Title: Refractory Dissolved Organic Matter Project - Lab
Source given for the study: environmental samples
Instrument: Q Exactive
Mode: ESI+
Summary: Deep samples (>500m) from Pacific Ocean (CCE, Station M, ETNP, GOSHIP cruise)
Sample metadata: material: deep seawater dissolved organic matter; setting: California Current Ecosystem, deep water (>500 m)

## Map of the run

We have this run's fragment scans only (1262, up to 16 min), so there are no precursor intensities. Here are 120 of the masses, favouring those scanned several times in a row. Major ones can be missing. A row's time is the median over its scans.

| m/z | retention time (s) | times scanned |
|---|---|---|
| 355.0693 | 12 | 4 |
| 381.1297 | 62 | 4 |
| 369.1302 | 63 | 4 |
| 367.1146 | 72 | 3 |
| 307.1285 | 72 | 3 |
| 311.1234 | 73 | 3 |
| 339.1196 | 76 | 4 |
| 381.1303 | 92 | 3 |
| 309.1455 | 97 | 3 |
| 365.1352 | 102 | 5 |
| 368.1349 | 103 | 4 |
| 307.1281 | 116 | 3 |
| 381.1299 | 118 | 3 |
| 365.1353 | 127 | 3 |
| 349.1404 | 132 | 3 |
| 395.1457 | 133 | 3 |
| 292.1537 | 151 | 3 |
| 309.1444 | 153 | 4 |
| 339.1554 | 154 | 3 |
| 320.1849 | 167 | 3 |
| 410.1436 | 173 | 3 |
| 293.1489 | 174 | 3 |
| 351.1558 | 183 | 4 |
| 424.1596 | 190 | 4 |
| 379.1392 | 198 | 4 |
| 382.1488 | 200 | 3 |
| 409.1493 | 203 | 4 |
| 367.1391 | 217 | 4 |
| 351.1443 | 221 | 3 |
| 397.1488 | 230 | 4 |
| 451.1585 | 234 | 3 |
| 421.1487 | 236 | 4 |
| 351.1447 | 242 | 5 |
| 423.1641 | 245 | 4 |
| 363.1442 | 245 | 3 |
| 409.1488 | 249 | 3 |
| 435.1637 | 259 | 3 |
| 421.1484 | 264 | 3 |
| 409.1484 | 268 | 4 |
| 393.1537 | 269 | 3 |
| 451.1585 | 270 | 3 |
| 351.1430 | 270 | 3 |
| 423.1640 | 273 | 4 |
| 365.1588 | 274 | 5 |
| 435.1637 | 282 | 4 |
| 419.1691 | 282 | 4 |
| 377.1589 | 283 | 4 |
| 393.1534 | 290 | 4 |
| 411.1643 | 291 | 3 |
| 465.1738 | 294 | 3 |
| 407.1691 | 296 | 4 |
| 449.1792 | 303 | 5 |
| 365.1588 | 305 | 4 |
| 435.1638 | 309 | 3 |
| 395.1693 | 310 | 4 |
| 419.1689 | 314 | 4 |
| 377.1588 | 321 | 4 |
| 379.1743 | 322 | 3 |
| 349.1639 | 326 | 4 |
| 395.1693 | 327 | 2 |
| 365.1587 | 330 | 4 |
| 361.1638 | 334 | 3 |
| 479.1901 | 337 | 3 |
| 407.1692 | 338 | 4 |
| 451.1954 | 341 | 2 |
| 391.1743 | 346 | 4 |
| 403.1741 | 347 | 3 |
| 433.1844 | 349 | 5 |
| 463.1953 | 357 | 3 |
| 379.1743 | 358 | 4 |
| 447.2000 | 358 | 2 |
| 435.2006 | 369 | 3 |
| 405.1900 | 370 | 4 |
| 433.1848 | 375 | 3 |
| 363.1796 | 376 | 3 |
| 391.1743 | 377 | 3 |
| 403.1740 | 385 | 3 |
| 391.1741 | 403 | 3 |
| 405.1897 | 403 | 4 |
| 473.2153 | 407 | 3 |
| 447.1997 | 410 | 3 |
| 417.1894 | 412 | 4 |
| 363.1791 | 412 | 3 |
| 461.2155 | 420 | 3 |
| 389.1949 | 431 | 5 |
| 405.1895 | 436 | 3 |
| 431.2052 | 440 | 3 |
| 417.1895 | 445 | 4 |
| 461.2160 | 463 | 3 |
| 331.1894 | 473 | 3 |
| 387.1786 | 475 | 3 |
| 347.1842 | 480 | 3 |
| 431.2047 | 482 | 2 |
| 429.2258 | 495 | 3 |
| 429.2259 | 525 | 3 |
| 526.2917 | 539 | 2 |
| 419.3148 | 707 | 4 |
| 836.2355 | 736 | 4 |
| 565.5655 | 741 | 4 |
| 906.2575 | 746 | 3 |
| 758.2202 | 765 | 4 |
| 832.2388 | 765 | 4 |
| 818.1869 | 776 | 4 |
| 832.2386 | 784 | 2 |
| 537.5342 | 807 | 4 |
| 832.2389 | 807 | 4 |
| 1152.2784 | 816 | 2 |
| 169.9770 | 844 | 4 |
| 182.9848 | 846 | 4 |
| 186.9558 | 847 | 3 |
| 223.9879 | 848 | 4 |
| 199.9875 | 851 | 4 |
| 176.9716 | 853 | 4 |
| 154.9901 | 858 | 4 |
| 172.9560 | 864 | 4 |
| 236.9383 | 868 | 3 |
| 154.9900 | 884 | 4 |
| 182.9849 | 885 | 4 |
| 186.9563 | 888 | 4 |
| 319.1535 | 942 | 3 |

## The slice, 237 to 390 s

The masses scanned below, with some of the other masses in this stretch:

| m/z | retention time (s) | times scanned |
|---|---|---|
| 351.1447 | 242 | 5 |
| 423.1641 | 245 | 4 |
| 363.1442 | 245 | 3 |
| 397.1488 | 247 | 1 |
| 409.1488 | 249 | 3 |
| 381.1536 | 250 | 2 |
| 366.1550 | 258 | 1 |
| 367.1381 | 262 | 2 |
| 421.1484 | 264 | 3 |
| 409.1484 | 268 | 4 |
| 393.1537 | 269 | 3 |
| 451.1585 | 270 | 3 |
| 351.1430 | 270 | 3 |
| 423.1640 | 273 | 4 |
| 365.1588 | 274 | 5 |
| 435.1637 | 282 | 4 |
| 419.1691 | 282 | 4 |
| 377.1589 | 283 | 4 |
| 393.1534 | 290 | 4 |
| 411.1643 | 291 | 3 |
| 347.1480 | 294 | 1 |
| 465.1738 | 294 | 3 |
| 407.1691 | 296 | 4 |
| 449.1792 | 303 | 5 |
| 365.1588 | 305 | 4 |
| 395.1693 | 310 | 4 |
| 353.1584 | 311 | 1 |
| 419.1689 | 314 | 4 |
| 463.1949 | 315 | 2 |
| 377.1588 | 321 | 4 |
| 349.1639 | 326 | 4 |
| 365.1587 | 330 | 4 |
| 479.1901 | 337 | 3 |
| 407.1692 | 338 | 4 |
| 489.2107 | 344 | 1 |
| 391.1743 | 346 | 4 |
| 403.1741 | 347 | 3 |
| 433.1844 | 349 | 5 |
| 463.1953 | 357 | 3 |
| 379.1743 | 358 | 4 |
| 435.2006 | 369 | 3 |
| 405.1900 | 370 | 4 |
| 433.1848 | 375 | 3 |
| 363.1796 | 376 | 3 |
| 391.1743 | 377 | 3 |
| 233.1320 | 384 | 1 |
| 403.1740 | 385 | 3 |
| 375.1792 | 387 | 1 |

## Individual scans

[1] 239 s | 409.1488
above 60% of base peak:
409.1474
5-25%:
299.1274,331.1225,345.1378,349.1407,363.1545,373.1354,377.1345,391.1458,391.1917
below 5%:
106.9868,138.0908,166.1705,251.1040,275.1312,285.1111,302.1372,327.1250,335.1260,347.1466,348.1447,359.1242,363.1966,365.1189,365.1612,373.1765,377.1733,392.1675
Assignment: Ion formula C20H25O9+; adduct and structure open. This scan alone may not settle the call.

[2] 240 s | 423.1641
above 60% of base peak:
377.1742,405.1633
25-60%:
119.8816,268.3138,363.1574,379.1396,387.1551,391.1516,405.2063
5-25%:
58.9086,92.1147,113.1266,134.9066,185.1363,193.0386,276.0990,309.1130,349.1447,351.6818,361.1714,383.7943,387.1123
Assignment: Ion formula C21H27O9+; adduct and structure open. This scan alone may not settle the call.

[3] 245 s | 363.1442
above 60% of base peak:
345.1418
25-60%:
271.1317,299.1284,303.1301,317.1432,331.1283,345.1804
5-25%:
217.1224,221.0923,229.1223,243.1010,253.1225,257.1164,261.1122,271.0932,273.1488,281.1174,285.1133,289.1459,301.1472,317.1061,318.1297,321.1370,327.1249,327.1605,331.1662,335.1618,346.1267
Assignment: Neutral losses: CH2O2 + H2O to 299.1284. No formula scored well. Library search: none.

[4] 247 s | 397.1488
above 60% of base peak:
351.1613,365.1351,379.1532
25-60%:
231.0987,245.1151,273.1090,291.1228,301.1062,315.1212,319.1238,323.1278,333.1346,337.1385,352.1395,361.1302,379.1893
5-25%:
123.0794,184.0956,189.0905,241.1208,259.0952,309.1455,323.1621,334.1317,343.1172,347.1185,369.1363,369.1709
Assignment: Tentative composition C19H25O9+. This ion alone may not settle the call.

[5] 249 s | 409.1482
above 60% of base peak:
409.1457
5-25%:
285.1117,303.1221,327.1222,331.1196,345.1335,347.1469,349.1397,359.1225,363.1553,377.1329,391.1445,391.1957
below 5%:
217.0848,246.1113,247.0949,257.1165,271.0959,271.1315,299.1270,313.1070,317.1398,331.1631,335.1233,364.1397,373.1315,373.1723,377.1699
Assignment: Tentative composition C20H25O9+.

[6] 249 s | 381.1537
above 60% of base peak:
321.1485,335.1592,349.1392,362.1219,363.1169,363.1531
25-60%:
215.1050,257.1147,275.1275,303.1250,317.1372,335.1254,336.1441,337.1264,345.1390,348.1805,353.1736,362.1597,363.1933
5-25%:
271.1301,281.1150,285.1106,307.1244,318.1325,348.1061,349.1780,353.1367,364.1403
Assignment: Tentative composition C19H25O8+. This scan alone may not settle the call.

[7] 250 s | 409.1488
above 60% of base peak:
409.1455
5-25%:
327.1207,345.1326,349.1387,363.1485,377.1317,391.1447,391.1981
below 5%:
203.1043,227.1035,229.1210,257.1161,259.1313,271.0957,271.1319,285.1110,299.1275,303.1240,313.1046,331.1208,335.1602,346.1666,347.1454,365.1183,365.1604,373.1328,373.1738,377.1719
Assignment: Tentative composition C20H25O9+.

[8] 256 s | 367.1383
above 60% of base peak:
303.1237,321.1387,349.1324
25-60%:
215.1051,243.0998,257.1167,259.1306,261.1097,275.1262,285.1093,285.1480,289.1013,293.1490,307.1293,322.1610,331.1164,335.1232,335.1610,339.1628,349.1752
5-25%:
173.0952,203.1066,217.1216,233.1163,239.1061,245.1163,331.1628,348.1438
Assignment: Neutral losses: 2 H2O to 331.1164. No formula scored well. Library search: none.

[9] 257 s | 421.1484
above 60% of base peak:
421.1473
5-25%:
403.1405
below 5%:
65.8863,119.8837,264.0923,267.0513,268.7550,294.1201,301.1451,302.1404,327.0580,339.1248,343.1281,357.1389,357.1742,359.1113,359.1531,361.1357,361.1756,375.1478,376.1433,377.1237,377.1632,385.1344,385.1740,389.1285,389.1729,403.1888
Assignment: Ion formula C21H25O9+; adduct and structure open. This scan alone may not settle the call.

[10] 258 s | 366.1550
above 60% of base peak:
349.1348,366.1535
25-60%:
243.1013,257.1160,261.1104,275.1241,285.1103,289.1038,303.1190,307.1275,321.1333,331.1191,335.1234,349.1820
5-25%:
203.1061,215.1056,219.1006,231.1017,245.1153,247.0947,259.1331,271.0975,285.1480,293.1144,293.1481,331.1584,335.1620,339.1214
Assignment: Tentative composition C18H24NO7+. This scan alone may not settle the call.

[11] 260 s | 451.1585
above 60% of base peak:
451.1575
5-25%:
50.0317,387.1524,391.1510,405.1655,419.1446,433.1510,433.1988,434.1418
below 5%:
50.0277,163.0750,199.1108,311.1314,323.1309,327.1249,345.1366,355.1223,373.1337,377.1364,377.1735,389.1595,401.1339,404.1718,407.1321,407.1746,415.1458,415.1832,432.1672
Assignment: Ion formula C22H27O10+; adduct and structure open. This scan alone may not settle the call.

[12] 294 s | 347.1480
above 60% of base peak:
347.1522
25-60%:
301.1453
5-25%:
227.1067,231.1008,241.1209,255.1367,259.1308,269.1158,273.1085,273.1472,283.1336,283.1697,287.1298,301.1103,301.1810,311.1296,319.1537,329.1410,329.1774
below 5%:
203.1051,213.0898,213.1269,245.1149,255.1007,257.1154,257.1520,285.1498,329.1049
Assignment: Neutral losses: C2H2O3 to 273.1472. No formula scored well. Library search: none.

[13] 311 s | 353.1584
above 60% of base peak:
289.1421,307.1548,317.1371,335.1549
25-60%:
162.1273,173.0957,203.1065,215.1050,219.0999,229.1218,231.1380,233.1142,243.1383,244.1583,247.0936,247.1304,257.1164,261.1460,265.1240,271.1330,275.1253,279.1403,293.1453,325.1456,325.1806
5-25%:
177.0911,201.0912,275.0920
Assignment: Tentative composition C18H25O7+.

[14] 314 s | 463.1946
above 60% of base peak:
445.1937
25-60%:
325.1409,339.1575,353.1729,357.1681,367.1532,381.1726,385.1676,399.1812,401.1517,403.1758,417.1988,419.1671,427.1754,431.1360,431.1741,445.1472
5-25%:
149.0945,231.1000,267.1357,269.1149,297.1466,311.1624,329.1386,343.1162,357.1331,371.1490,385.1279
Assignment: Ion formula C24H31O9+; adduct and structure open. This scan alone may not settle the call.

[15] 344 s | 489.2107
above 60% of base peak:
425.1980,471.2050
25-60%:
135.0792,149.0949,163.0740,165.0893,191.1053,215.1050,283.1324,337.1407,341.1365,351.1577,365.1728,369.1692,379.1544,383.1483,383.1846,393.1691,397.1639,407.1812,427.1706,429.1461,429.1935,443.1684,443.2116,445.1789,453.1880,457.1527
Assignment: Likely formula C26H32O9 ([M+H]+, ion C26H33O9+).

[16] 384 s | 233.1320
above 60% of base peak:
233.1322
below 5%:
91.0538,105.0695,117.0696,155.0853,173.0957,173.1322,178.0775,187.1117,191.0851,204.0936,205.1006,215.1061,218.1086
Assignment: Ion formula C18H17+; adduct and structure open. Estimated probability 1.00.
Annotated peaks: 91.0538 C7H7+; 105.0695 C8H9+; 117.0696 C9H9+; 155.0853 C12H11+ (loss of C6H6); 178.0775 C14H10+•; 191.0851 C15H11+ (loss of C3H6); 205.1006 C16H13+ (loss of C2H4); 218.1086 C17H14+•; 233.1322 C18H17+ precursor

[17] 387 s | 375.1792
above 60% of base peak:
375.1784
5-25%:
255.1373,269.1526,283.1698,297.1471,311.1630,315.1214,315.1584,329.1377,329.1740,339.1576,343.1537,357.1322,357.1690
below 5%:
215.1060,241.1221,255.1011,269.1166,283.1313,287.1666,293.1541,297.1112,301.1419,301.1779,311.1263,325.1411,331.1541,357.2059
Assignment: Ion formula C21H27O6+; adduct and structure open. Estimated probability 0.97.
Annotated peaks: 215.1060 C14H15O2+; 241.1221 C16H17O2+; 255.1011 C16H15O3+; 255.1373 C17H19O2+; 269.1166 C17H17O3+; 269.1526 C18H21O2+; 283.1313 C18H19O3+ (loss of C3H8O3); 297.1112 C18H17O4+; 297.1471 C19H21O3+ (loss of C2H6O3); 301.1419 C18H21O4+ (loss of C3H6O2); 301.1779 C19H25O3+ (loss of C2H2O3); 311.1263 C19H19O4+; 311.1630 C20H23O3+ (loss of CH2O2 + H2O); 315.1214 C18H19O5+ (loss of C3H8O); 315.1584 C19H23O4+ (loss of C2H4O2); 325.1411 C20H21O4+; 329.1377 C19H21O5+ (loss of C2H6O); 329.1740 C20H25O4+ (loss of CH2O2); 339.1576 C21H23O4+ (loss of 2 H2O); 357.1690 C21H25O5+ (loss of H2O); 375.1784 C21H27O6+ precursor

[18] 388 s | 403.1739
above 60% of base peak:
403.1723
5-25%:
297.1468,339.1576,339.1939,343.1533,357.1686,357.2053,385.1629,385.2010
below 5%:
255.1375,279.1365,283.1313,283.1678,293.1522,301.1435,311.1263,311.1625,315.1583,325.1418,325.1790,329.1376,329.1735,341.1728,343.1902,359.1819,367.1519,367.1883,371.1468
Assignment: Ion formula C22H27O7+; adduct and structure open. Estimated probability 0.97.
Annotated peaks: 255.1375 C17H19O2+; 279.1365 C19H19O2+; 283.1313 C18H19O3+; 283.1678 C19H23O2+; 293.1522 C20H21O2+; 297.1468 C19H21O3+; 311.1263 C19H19O4+ (loss of C3H8O3); 311.1625 C20H23O3+ (loss of C2H4O4); 315.1583 C19H23O4+ (loss of C3H4O3); 325.1418 C20H21O4+ (loss of C2H6O3); 325.1790 C21H25O3+ (loss of CH2O4); 329.1376 C19H21O5+ (loss of C3H6O2); 329.1735 C20H25O4+ (loss of C2H2O3); 339.1576 C21H23O4+ (loss of CH2O2 + H2O); 341.1728 C21H25O4+ (loss of CH2O3); 343.1533 C20H23O5+ (loss of C2H4O2); 357.1686 C21H25O5+ (loss of CH2O2); 367.1519 C22H23O5+ (loss of 2 H2O); 371.1468 C21H23O6+ (loss of CH4O); 385.1629 C22H25O6+ (loss of H2O); 403.1723 C22H27O7+ precursor

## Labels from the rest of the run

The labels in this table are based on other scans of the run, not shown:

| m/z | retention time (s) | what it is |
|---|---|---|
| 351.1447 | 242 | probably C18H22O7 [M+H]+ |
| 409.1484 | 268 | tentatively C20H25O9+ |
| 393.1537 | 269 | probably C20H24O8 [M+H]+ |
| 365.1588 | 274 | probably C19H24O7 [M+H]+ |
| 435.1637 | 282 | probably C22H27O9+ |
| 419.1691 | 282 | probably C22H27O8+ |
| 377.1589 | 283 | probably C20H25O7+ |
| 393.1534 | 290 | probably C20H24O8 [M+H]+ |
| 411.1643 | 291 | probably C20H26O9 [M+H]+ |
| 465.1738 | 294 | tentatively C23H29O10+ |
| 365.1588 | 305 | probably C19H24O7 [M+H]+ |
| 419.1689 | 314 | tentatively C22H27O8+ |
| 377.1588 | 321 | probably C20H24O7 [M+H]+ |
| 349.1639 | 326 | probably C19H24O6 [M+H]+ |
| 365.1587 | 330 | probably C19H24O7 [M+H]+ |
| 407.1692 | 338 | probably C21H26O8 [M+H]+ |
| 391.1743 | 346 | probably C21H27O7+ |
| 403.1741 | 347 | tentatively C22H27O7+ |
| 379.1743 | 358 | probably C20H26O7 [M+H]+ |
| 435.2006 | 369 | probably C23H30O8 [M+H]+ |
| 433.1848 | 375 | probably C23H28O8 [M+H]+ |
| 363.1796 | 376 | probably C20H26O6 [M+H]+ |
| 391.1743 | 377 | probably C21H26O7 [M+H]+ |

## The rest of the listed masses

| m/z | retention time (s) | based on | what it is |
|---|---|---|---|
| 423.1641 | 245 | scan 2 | probably C21H27O9+ |
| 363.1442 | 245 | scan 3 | not assigned |
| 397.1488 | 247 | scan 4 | tentatively C19H25O9+ |
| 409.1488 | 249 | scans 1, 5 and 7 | probably C20H25O9+ |
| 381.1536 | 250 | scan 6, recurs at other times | tentatively C19H25O8+ (perhaps background, or a peak's tail) |
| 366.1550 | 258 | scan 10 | tentatively C18H24NO7+ |
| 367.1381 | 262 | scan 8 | not assigned |
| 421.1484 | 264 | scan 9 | probably C21H25O9+ |
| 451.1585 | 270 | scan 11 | probably C22H27O10+ |
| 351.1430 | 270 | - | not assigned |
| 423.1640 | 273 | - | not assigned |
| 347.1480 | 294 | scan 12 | not assigned |
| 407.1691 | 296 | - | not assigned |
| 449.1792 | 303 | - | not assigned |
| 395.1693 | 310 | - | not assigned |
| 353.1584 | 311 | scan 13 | tentatively C18H25O7+ |
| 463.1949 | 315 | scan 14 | probably C24H31O9+ |
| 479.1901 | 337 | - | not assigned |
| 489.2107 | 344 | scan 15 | probably C26H32O9 [M+H]+ |
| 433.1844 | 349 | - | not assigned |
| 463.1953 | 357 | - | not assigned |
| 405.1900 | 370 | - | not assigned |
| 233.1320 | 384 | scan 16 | C18H17+ |
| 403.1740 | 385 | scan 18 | C22H27O7+ |
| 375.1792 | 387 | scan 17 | C21H27O6+ |